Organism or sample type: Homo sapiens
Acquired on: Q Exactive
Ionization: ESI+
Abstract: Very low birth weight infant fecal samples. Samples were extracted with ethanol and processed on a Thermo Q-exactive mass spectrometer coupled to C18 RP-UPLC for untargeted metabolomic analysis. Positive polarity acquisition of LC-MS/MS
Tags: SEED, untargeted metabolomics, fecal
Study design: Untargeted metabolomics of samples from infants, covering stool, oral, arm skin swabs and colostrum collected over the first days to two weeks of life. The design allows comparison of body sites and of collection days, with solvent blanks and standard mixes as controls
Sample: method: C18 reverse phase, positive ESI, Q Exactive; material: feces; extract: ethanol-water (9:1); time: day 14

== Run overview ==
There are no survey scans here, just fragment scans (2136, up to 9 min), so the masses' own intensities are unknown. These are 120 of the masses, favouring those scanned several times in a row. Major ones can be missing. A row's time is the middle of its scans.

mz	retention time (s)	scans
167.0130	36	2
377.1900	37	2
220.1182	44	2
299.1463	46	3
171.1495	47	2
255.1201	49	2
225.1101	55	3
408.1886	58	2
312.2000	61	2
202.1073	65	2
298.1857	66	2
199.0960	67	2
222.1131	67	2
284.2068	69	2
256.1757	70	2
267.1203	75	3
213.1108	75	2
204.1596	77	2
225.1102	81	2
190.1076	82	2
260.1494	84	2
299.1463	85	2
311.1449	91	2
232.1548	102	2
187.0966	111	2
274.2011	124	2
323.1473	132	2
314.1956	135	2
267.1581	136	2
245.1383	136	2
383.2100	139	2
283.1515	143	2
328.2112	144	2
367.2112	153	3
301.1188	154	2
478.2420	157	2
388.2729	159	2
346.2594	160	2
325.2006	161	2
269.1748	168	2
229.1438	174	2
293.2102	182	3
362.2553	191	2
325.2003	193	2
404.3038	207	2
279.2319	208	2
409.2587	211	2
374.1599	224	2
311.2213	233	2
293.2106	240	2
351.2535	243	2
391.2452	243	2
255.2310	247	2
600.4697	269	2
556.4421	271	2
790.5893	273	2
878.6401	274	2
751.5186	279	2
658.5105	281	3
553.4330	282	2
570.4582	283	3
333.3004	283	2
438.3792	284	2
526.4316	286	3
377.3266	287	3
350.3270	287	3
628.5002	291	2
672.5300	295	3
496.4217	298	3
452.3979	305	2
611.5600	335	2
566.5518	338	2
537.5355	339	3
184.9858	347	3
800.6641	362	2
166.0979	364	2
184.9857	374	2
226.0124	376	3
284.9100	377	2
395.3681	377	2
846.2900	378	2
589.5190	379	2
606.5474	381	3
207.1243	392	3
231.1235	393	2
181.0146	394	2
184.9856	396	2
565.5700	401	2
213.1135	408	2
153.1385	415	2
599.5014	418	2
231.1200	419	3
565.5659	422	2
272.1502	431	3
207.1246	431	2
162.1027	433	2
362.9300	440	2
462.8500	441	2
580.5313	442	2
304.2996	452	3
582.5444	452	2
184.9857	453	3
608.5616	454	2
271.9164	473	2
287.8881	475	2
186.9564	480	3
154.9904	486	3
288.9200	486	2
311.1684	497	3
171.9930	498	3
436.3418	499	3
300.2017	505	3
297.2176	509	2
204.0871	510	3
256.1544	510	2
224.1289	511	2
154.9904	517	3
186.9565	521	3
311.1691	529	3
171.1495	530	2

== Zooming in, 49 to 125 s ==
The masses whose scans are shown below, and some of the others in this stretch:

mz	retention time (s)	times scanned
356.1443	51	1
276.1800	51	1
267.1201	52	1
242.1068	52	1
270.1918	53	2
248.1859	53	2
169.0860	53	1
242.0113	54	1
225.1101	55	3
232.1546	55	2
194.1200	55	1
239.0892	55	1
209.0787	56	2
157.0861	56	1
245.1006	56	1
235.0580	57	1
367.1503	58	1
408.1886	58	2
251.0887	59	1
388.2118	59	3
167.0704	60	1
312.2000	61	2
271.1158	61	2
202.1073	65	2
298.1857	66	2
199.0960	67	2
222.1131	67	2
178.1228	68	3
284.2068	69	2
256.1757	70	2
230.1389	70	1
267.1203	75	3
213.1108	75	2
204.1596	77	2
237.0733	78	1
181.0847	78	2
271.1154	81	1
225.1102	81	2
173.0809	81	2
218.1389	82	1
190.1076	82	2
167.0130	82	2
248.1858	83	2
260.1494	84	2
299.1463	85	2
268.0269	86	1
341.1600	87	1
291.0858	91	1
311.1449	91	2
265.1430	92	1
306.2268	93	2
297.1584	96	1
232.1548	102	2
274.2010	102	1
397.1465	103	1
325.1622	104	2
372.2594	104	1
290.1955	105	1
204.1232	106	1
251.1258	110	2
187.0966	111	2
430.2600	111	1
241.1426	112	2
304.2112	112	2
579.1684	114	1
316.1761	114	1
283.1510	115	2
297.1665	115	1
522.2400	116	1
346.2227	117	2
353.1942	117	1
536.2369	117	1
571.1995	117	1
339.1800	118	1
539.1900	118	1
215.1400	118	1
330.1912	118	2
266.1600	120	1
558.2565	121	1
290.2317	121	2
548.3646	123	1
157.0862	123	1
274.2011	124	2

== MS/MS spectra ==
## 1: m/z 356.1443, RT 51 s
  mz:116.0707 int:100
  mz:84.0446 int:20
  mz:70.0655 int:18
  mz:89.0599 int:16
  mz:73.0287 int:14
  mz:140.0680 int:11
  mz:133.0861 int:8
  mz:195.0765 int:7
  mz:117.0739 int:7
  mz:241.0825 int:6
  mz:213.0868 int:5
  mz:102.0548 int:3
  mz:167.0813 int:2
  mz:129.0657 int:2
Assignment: Tentative composition C15H22N3O7+. Confidence 0.50.
Peak formulas, by exact mass:
  70.0655 = C4H8N+
  73.0287 = C3H5O2+
  84.0446 = C4H6NO+
  89.0599 = C4H9O2+
  116.0707 = C5H10NO2+
  133.0861 = C6H13O3+
  195.0765 = C9H11N2O3+
  213.0868 = C9H13N2O4+
  241.0825 = C10H13N2O5+
Possible structures for C15H21N3O7 [M+H]+ (probability):
  O=C(O)CCC(NC(=O)C1CCC(=O)N1)C(=O)N1CCCC1C(=O)O (in silico), p=0.14
  not listed, p=0.86

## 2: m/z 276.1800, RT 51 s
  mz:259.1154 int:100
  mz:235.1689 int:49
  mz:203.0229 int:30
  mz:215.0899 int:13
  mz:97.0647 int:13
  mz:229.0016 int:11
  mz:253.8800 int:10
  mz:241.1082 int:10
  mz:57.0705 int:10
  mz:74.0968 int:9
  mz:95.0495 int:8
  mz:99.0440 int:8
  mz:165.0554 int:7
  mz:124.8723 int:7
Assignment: Tentative composition C13H26NO5+. This scan alone may not settle the call. Some main peaks are unassigned, so the spectrum may be mixed.

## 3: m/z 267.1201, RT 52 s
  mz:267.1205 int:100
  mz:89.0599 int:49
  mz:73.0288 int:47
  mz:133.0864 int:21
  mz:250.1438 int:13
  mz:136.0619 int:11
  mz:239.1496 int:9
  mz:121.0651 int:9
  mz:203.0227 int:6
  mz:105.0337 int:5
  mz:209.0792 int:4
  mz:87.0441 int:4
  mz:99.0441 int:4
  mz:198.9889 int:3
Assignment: C12H20NaO5+; most likely C12H20O5 as [M+Na]+. No structure assigned. This scan alone may not settle the call. Confidence 0.77.
Peak formulas, by exact mass:
  73.0288 = C3H5O2+
  87.0441 = C4H7O2+
  89.0599 = C4H9O2+
  99.0441 = C5H7O2+
  105.0337 = C7H5O+
  121.0651 = C8H9O+
  133.0864 = C6H13O3+
  209.0792 = C9H14NaO4+ (C3H6O lost)
  267.1205 = C12H20NaO5+ (precursor)

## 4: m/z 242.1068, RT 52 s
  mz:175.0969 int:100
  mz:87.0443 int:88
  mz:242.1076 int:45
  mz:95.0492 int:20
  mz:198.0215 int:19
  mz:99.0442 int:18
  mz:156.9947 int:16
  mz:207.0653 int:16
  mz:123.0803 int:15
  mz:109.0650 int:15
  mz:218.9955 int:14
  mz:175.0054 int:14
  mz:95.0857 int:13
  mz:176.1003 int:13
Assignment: Low-mass fragments fit 95.0857 C7H11+. Formula candidates: C8H20NO5S+, score 0.28.

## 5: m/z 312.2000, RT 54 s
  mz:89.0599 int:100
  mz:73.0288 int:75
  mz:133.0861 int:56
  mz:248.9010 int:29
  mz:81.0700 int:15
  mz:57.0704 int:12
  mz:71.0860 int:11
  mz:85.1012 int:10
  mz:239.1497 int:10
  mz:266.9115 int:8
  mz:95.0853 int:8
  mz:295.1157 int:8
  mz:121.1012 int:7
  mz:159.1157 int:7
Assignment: C13H30NO7+; most likely C13H26O7 as [M+NH4]+. No structure assigned. This scan alone may not settle the call. Confidence 0.78.
Peak formulas, by exact mass:
  57.0704 = C4H9+
  71.0860 = C5H11+
  73.0288 = C3H5O2+
  81.0700 = C6H9+
  85.1012 = C6H13+
  89.0599 = C4H9O2+
  95.0853 = C7H11+
  121.1012 = C9H13+
  133.0861 = C6H13O3+
  239.1497 = C10H23O6+ (C3H7NO lost)
Possible structures for C13H26O7 [M+NH4]+ (probability):
  O=CCCOCCOCCOCCOCCOCCO (in silico), p=0.12
  OCCOCCOCCOCCOCCOCC1CO1, p=0.04
  not listed, p=0.84

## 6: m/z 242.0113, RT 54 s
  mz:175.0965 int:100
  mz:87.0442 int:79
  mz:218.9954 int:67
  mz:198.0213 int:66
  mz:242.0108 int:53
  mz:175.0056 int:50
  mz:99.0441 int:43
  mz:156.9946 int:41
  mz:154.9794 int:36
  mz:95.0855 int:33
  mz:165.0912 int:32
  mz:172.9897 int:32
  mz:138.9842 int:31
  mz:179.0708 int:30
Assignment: Probably not a sample metabolite as such: iron adduct ion, FeC8H12NO4+. Confidence 0.80.

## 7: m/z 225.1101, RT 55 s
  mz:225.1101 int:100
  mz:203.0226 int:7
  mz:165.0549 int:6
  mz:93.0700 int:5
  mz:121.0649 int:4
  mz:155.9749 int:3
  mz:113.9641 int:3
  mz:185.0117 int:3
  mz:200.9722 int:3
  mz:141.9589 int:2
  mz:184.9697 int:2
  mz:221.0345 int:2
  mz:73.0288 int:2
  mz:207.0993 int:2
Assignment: C10H18NaO4+; most likely C10H18O4 as [M+Na]+. No structure assigned.

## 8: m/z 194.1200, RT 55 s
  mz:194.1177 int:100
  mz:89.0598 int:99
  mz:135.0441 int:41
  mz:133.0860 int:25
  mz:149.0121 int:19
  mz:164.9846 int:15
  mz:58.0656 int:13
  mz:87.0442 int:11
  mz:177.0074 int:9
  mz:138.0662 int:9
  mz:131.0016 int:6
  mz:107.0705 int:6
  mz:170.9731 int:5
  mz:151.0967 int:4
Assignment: C11H16NO2+; most likely C11H15NO2 as [M+H]+. No structure assigned. Confidence 0.86.
Peak formulas, by exact mass:
  58.0656 = C3H8N+
  87.0442 = C4H7O2+
  135.0441 = C8H7O2+ (C3H9N lost)
  194.1177 = C11H16NO2+ (precursor)

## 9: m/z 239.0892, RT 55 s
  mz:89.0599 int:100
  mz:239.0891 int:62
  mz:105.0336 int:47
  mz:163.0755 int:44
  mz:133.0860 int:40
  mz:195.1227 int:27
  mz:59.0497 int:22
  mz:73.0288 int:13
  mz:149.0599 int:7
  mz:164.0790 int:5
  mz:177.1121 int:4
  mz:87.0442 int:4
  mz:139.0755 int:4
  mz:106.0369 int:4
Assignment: Tentative composition C10H16NaO5+. This scan alone may not settle the call. Confidence 0.79.
Peak formulas, by exact mass:
  59.0497 = C3H7O+
  73.0288 = C3H5O2+
  87.0442 = C4H7O2+
  89.0599 = C4H9O2+
  105.0336 = C7H5O+
  133.0860 = C6H13O3+
  149.0599 = C9H9O2+
  163.0755 = C10H11O2+
  239.0891 = C10H16NaO5+ (precursor)

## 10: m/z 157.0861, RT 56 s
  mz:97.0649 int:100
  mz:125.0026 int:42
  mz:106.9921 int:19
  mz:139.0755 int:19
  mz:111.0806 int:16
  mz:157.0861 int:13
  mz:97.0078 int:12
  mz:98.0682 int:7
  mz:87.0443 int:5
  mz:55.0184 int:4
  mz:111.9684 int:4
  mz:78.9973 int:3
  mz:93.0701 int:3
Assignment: C8H13O3+; most likely C8H12O3 as [M+H]+. No structure assigned. Confidence 0.86.
Peak formulas, by exact mass:
  55.0184 = C3H3O+
  87.0443 = C4H7O2+ (C4H6O lost)
  97.0649 = C6H9O+ (C2H4O2 lost)
  111.0806 = C7H11O+ (CH2O2 lost)
  139.0755 = C8H11O2+ (H2O lost)
  157.0861 = C8H13O3+ (precursor)
Possible structures for C8H12O3 [M+H]+ (probability):
  6-(2-oxopropyl)oxan-2-one, CC(=O)CC1CCCC(=O)O1, p=0.14
  5-butanoyloxolan-2-one, CCCC(=O)C1CCC(=O)O1, p=0.08
  3-(3-oxobutyl)oxolan-2-one, CC(=O)CCC1CCOC1=O, p=0.04
  not listed, p=0.74

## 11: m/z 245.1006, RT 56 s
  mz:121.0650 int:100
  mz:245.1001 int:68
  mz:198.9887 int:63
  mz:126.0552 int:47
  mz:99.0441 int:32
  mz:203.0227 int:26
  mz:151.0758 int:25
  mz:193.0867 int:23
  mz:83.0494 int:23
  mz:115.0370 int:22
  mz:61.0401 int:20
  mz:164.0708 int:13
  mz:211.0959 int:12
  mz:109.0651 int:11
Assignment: C9H18NaO6+; most likely C9H18O6 as [M+Na]+. No structure assigned. This scan alone may not settle the call. Confidence 0.70.
Peak formulas, by exact mass:
  83.0494 = C5H7O+
  99.0441 = C5H7O2+
  109.0651 = C7H9O+
  115.0370 = C3H8NaO3+
  121.0650 = C8H9O+
  151.0758 = C9H11O2+
  245.1001 = C9H18NaO6+ (precursor)

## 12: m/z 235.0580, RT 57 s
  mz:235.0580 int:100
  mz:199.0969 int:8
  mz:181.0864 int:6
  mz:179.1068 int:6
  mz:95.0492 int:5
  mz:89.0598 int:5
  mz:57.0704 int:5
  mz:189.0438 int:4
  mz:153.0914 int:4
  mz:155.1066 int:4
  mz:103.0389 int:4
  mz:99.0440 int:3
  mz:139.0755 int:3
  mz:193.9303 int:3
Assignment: Low-mass fragments fit 103.0389 C4H7O3+, 89.0598 C4H9O2+, 57.0704 C4H9+. Often a marker: 89.0598 (polyethylene glycol unit); isomers are possible.

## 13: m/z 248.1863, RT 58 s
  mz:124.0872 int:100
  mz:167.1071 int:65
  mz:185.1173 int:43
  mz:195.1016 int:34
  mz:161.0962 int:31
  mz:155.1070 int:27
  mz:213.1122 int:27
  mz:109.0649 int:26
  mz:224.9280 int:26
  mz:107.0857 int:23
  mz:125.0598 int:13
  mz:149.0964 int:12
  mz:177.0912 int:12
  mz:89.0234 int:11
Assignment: Tentative composition C12H26NO4+. Confidence 0.59.
Peak formulas, by exact mass:
  89.0234 = C3H5O3+
  107.0857 = C8H11+
  109.0649 = C7H9O+
  125.0598 = C7H9O2+
  149.0964 = C10H13O+
  155.1070 = C9H15O2+
  167.1071 = C10H15O2+
  185.1173 = C10H17O3+

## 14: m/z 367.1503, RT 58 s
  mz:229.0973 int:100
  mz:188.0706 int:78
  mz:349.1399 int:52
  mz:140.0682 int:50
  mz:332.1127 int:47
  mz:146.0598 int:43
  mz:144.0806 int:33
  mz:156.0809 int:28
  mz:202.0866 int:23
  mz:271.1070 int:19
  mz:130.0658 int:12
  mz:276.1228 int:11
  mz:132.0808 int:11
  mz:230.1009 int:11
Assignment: Likely 1-beta-D-Glucopyranosyl-L-tryptophan, NC(Cc1cn(C2OC(CO)C(O)C(O)C2O)c2ccccc12)C(=O)O or a close isomer (C17H22N2O7, [M+H]+). Confidence 0.84.
Peak formulas, by exact mass:
  130.0658 = C9H8N+
  132.0808 = C9H10N+
  144.0806 = C10H10N+
  146.0598 = C9H8NO+
  156.0809 = C11H10N+
  188.0706 = C11H10NO2+
  202.0866 = C12H12NO2+
  229.0973 = C13H13N2O2+
  271.1070 = C15H15N2O3+
  276.1228 = C15H18NO4+ (C2H5NO3 lost)
  332.1127 = C17H18NO6+ (H2O + NH3 lost)
  349.1399 = C17H21N2O6+ (H2O lost)

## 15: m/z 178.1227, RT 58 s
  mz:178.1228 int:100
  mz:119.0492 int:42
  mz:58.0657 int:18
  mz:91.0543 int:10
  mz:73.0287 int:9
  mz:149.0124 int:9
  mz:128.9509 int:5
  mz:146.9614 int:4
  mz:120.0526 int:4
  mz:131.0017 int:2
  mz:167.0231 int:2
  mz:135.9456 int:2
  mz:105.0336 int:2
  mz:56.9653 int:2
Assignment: C11H16NO+; most likely C11H16NO as [M]+. No structure assigned. Confidence 0.83.
Peak formulas, by exact mass:
  58.0657 = C3H8N+
  91.0543 = C7H7+ (C4H9NO lost)
  105.0336 = C7H5O+ (C4H11N lost)
  119.0492 = C8H7O+ (C3H9N lost)
  178.1228 = C11H16NO+ (precursor)
Possible structures for C11H16NO [M]+ (probability):
  trimethyl(phenacyl)azanium, C[N+](C)(C)CC(=O)c1ccccc1, p=0.52
  not listed, p=0.48

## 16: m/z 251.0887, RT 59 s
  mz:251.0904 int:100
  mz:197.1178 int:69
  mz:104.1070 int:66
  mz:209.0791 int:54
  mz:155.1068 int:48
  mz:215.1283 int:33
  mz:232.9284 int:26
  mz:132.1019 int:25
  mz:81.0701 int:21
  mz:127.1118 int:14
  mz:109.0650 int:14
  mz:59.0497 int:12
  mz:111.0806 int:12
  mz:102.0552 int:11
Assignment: Tentative composition C11H16NaO5+. This ion alone may not settle the call.

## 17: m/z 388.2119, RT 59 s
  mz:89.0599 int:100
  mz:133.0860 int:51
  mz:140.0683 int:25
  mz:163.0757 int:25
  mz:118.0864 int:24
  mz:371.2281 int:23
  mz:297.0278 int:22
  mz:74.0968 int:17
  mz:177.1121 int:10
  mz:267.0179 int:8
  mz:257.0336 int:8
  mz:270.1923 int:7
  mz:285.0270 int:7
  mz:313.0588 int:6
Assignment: C22H30NO5+; most likely C22H29NO5 as [M+H]+. No structure assigned. This scan alone may not settle the call. Confidence 0.71.
Peak formulas, by exact mass:
  74.0968 = C4H12N+
  118.0864 = C5H12NO2+
  163.0757 = C10H11O2+
Possible structures for C22H29NO5 [M+H]+ (probability):
  CCOC(=O)c1cc(C(C)(C)C)oc1CNC(=O)c1c(C)oc2c1CCCC2, p=0.32
  not listed, p=0.68

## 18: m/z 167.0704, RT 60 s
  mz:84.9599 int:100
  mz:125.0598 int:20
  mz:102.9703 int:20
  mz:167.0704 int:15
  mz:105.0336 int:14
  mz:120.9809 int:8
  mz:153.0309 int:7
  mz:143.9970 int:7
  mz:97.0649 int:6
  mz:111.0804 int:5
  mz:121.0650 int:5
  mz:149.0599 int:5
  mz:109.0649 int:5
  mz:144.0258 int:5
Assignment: Composition C9H11O3+; not identified further. Some main peaks are unassigned, so the spectrum may be mixed.

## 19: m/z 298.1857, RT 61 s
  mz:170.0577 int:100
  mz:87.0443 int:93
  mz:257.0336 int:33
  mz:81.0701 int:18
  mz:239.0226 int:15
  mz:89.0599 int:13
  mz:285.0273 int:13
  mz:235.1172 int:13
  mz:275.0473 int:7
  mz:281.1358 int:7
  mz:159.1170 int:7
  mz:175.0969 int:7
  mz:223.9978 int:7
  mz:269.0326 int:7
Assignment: C12H28NO7+; most likely C12H24O7 as [M+NH4]+. No structure assigned.

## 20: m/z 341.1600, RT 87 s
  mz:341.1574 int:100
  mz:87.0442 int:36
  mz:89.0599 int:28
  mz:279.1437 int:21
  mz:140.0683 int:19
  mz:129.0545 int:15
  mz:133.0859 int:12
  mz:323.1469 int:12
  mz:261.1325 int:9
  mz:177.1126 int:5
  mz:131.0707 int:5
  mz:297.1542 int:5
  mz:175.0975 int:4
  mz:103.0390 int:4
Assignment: Formula C17H24O7 ([M+H]+), rings plus double bonds: 6. No structure assigned.
Peak formulas, by exact mass:
  87.0442 = C4H7O2+
  89.0599 = C4H9O2+
  103.0390 = C4H7O3+
  129.0545 = C6H9O3+
  131.0707 = C6H11O3+
  133.0859 = C6H13O3+
  175.0975 = C8H15O4+
  177.1126 = C8H17O4+
  261.1325 = C12H21O6+ (C5H4O lost)
  341.1574 = C17H25O7+ (precursor)

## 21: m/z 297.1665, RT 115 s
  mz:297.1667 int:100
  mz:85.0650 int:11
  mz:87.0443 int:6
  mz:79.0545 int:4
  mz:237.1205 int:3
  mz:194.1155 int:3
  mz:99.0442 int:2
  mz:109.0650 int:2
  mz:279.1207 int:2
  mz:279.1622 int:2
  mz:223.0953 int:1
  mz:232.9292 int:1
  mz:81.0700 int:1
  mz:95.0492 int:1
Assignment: C14H26NaO5+; most likely C14H26O5 as [M+Na]+. No structure assigned. This scan alone may not settle the call. Confidence 0.73.
Peak formulas, by exact mass:
  79.0545 = C6H7+
  81.0700 = C6H9+
  85.0650 = C5H9O+
  87.0443 = C4H7O2+
  95.0492 = C6H7O+
  99.0442 = C5H7O2+
  109.0650 = C7H9O+
  223.0953 = C10H16NaO4+ (C4H10O lost)
  297.1667 = C14H26NaO5+ (precursor)

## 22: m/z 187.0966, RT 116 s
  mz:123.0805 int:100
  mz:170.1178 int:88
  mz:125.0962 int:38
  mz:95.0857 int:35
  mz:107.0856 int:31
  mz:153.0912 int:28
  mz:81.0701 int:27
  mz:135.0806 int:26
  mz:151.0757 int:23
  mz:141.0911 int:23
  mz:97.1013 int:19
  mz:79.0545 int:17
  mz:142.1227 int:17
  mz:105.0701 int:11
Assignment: C9H15O4+; most likely C9H14O4 as [M+H]+. No structure assigned. Confidence 0.80.
Peak formulas, by exact mass:
  79.0545 = C6H7+
  81.0701 = C6H9+
  95.0857 = C7H11+ (C2H4O4 lost)
  97.1013 = C7H13+ (C2H2O4 lost)
  105.0701 = C8H9+
  107.0856 = C8H11+ (CH4O4 lost)
  123.0805 = C8H11O+ (CH2O2 + H2O lost)
  125.0962 = C8H13O+ (CH2O3 lost)
  141.0911 = C8H13O2+ (CH2O2 lost)
  151.0757 = C9H11O2+ (2 H2O lost)

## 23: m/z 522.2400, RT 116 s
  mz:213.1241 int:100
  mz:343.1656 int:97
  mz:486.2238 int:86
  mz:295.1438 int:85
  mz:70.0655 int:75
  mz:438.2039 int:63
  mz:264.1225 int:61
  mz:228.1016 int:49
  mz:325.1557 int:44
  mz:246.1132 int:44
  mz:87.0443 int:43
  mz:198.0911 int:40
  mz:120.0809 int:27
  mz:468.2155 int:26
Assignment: C25H36N3O9+; most likely C25H35N3O9 as [M+H]+. No structure assigned. Confidence 0.90. Likely class: Carboxylic acids and derivatives.
Peak formulas, by exact mass:
  70.0655 = C4H8N+
  87.0443 = C4H7O2+
  120.0809 = C8H10N+
  198.0911 = C13H12NO+
  213.1241 = C10H17N2O3+
  228.1016 = C14H14NO2+
  246.1132 = C14H16NO3+
  264.1225 = C14H18NO4+
  295.1438 = C18H19N2O2+
  325.1557 = C19H21N2O3+
  343.1656 = C19H23N2O4+
  438.2039 = C24H28N3O5+
  468.2155 = C25H30N3O6+ (3 H2O lost)
  486.2238 = C25H32N3O7+ (2 H2O lost)
Possible structures for C25H35N3O9 [M+H]+ (probability):
  O=C(CNC(Cc1ccccc1)C(=O)N1CCCC1C(=O)N1CCCC1C(=O)O)C(O)C(O)C(O)CO (in silico), p=0.14
  O=C(O)C1CCCN1C(=O)C1CCCN1C(=O)C(Cc1ccccc1)NCC1(O)OC(CO)C(O)C1O (in silico), p=0.04
  not listed, p=0.82

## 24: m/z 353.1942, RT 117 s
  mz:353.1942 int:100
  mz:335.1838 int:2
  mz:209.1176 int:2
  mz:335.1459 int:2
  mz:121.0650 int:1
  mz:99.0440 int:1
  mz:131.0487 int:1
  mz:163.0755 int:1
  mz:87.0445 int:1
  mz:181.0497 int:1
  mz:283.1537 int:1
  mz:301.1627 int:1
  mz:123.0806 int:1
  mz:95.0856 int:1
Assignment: Tentative composition C17H30NaO6+. This scan alone may not settle the call. Confidence 0.80.
Peak formulas, by exact mass:
  87.0445 = C4H7O2+
  95.0856 = C7H11+
  99.0440 = C5H7O2+
  121.0650 = C8H9O+
  123.0806 = C8H11O+
  131.0487 = C9H7O+
  163.0755 = C10H11O2+
  181.0497 = C9H9O4+
  209.1176 = C12H17O3+
  301.1627 = C13H26NaO6+ (C4H4 lost)
  335.1838 = C17H28NaO5+ (H2O lost)
  353.1942 = C17H30NaO6+ (precursor)

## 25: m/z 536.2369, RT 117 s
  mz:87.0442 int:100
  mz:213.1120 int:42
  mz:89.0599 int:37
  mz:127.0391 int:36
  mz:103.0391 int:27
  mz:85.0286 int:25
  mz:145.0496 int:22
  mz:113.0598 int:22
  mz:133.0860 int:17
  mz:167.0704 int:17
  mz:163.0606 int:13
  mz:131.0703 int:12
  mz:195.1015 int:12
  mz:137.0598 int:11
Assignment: C23H38NO13+; most likely C23H34O13 as [M+NH4]+. No structure assigned. Confidence 0.85.
Peak formulas, by exact mass:
  85.0286 = C4H5O2+
  87.0442 = C4H7O2+
  89.0599 = C4H9O2+
  103.0391 = C4H7O3+
  113.0598 = C6H9O2+
  127.0391 = C6H7O3+
  131.0703 = C6H11O3+
  133.0860 = C6H13O3+
  137.0598 = C8H9O2+
  145.0496 = C6H9O4+
  163.0606 = C6H11O5+
  167.0704 = C9H11O3+
  195.1015 = C11H15O3+
  213.1120 = C11H17O4+

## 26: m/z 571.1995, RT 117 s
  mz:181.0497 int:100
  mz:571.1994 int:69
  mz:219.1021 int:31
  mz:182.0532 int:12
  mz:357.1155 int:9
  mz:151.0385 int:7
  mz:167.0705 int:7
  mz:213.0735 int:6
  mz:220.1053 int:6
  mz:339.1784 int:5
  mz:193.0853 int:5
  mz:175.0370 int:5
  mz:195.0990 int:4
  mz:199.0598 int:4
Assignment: C26H35O14+; most likely C26H34O14 as [M+H]+. No structure assigned. Confidence 0.84.
Peak formulas, by exact mass:
  151.0385 = C8H7O3+
  167.0705 = C9H11O3+
  181.0497 = C9H9O4+
  193.0853 = C11H13O3+
  199.0598 = C9H11O5+
  219.1021 = C13H15O3+
  339.1784 = C18H27O6+
  571.1994 = C26H35O14+ (precursor)

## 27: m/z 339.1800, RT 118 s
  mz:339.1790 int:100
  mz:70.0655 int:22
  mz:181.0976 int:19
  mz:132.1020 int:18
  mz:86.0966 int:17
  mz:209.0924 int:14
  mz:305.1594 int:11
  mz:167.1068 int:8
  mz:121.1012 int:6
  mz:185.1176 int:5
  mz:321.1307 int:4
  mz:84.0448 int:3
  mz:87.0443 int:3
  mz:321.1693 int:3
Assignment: Precursor loses H2O to 321.1693. Low-mass fragments fit 121.1012 C9H13+, 87.0443 C4H7O2+, 86.0966 C5H12N+, 84.0448 C4H6NO+, 70.0655 C4H8N+. Often a marker: 86.0966 (leucine or isoleucine immonium), 70.0655 (proline immonium); isomers are possible.

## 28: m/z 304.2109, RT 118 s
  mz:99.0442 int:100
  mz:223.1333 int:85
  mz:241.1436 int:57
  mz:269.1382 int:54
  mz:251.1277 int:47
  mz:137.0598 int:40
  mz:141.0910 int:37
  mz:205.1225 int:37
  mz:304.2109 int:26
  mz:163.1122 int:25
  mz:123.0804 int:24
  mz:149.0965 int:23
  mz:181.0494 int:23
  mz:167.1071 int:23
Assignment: Tentative composition C15H30NO5+. This ion alone may not settle the call. Confidence 0.53.
Peak formulas, by exact mass:
  99.0442 = C5H7O2+
  123.0804 = C8H11O+
  137.0598 = C8H9O2+
  141.0910 = C8H13O2+
  149.0965 = C10H13O+
  163.1122 = C11H15O+
  167.1071 = C10H15O2+
  205.1225 = C13H17O2+
  223.1333 = C13H19O3+
  241.1436 = C13H21O4+
  304.2109 = C15H30NO5+ (precursor)

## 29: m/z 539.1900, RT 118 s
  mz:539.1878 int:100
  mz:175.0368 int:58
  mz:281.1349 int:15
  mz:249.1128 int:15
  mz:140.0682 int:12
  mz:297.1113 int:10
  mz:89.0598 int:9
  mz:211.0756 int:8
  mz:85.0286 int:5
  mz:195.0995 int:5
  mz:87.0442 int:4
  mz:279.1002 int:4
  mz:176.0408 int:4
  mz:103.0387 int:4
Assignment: Tentative composition C27H32NaO10+. This ion alone may not settle the call. Confidence 0.79.
Peak formulas, by exact mass:
  85.0286 = C4H5O2+
  87.0442 = C4H7O2+
  89.0598 = C4H9O2+
  103.0387 = C4H7O3+
  175.0368 = C8H8NaO3+
  195.0995 = C9H16NaO3+
  211.0756 = C14H11O2+
  249.1128 = C14H17O4+
  281.1349 = C13H22NaO5+
  539.1878 = C27H32NaO10+ (precursor)

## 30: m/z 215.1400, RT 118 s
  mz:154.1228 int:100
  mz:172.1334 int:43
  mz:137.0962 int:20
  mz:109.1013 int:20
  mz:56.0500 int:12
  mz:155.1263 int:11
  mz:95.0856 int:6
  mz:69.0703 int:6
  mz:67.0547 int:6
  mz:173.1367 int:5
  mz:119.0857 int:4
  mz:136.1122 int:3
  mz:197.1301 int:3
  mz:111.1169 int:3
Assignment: Likely Dethiobiotin, CC1NC(=O)NC1CCCCCC(=O)O (C10H18N2O3, [M+H]+). Confidence 0.78.
Peak formulas, by exact mass:
  56.0500 = C3H6N+
  67.0547 = C5H7+
  69.0703 = C5H9+
  95.0856 = C7H11+
  109.1013 = C8H13+
  119.0857 = C9H11+
  137.0962 = C9H13O+ (CH6N2O2 lost)
  154.1228 = C9H16NO+ (CH3NO2 lost)
  172.1334 = C9H18NO2+ (HNCO lost)
Possible structures for C10H18N2O3 [M+H]+ (probability):
  Dethiobiotin, CC1NC(=O)NC1CCCCCC(=O)O, p=0.78
  not listed, p=0.22

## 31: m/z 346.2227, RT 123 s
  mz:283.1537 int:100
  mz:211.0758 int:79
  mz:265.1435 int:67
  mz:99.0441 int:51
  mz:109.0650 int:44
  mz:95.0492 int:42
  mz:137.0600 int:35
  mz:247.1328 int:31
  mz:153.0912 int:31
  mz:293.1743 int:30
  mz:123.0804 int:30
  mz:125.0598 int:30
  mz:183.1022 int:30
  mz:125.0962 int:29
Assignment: C17H32NO6+; most likely C17H28O6 as [M+NH4]+. No structure assigned. This scan alone may not settle the call. Confidence 0.70.
Peak formulas, by exact mass:
  95.0492 = C6H7O+
  99.0441 = C5H7O2+
  109.0650 = C7H9O+
  123.0804 = C8H11O+
  125.0598 = C7H9O2+
  125.0962 = C8H13O+
  137.0600 = C8H9O2+
  153.0912 = C9H13O2+
  183.1022 = C10H15O3+
  247.1328 = C15H19O3+
  265.1435 = C15H21O4+
  283.1537 = C15H23O5+
  293.1743 = C17H25O4+ (2 H2O + NH3 lost)

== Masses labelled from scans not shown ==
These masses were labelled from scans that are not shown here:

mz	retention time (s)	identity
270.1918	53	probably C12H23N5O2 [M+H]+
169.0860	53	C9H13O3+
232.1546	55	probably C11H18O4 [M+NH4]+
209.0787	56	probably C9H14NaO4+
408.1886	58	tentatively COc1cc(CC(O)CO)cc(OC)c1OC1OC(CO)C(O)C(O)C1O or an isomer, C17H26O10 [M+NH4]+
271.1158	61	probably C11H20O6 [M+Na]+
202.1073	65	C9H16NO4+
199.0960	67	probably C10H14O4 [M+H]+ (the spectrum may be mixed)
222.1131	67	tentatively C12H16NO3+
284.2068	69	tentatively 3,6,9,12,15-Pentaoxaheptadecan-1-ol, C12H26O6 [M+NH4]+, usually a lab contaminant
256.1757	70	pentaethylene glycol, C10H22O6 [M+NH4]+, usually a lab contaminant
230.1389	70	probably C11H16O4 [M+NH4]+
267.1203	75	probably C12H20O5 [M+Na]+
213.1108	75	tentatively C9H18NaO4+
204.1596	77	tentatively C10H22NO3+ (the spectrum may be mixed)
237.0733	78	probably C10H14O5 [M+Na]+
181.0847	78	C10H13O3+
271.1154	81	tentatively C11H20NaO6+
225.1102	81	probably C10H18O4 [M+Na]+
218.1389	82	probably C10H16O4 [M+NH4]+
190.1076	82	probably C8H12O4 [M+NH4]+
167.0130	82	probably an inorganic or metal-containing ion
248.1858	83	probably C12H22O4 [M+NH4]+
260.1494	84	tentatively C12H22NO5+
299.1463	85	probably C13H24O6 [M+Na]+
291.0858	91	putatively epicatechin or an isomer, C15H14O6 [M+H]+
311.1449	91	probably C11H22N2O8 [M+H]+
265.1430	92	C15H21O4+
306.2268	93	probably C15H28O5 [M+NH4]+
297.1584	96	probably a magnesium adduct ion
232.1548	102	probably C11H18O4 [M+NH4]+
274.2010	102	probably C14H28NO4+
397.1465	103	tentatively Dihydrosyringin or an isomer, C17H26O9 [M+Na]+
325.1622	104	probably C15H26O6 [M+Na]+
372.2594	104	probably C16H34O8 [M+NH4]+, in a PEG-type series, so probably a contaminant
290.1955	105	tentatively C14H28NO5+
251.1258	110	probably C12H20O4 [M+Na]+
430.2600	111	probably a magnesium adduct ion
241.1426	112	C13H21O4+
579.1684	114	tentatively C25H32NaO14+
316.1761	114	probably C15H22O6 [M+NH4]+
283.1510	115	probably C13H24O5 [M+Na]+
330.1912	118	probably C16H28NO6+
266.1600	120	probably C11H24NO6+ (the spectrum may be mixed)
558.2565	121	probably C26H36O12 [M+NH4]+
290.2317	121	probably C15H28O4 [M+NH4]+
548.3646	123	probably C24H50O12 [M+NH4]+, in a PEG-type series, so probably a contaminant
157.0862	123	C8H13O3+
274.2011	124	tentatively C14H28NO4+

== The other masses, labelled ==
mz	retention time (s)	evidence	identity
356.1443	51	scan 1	tentatively C15H22N3O7+
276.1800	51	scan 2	tentatively C13H26NO5+ (the spectrum may be mixed)
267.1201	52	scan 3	probably C12H20O5 [M+Na]+
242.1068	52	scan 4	no label
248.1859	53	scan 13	tentatively C12H26NO4+
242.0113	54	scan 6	probably an iron adduct ion
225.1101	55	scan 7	probably C10H18O4 [M+Na]+
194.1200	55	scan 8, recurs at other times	probably C11H15NO2 [M+H]+ (perhaps background, or a peak's tail)
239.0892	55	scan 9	tentatively C10H16NaO5+
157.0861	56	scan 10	probably C8H12O3 [M+H]+
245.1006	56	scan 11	probably C9H18O6 [M+Na]+
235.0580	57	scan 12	no label
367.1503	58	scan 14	likely 1-beta-D-Glucopyranosyl-L-tryptophan or an isomer, C17H22N2O7 [M+H]+
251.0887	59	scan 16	tentatively C11H16NaO5+
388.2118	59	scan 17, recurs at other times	probably C22H29NO5 [M+H]+ (perhaps background, or a peak's tail)
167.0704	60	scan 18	probably C9H11O3+ (the spectrum may be mixed)
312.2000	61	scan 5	probably C13H26O7 [M+NH4]+
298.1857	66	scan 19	probably C12H24O7 [M+NH4]+
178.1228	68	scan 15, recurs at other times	probably C11H16NO [M]+ (perhaps background, or a peak's tail)
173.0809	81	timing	probably [M+H]+ of the molecule that gives 190.1076 (C8H12O4)
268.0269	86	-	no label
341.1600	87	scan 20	probably C17H24O7 [M+H]+
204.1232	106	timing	probably [M+NH4]+ of the molecule that gives 187.0966 (C9H14O4)
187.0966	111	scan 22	probably C9H14O4 [M+H]+
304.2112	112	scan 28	tentatively C15H30NO5+
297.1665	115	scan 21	probably C14H26O5 [M+Na]+
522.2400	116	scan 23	probably C25H35N3O9 [M+H]+
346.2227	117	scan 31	probably C17H28O6 [M+NH4]+
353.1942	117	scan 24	tentatively C17H30NaO6+
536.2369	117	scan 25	probably C23H34O13 [M+NH4]+
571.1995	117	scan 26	probably C26H34O14 [M+H]+
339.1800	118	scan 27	no label
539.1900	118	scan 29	tentatively C27H32NaO10+
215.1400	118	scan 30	likely Dethiobiotin, C10H18N2O3 [M+H]+

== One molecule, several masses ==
- At 82 s, 2 masses probably come from one molecule, C8H12O4: 190.1076 [M+NH4]+ and 173.0809 [M+H]+.
- At 111 s, 2 masses probably come from one molecule, C9H14O4: 187.0966 [M+H]+ and 204.1232 [M+NH4]+.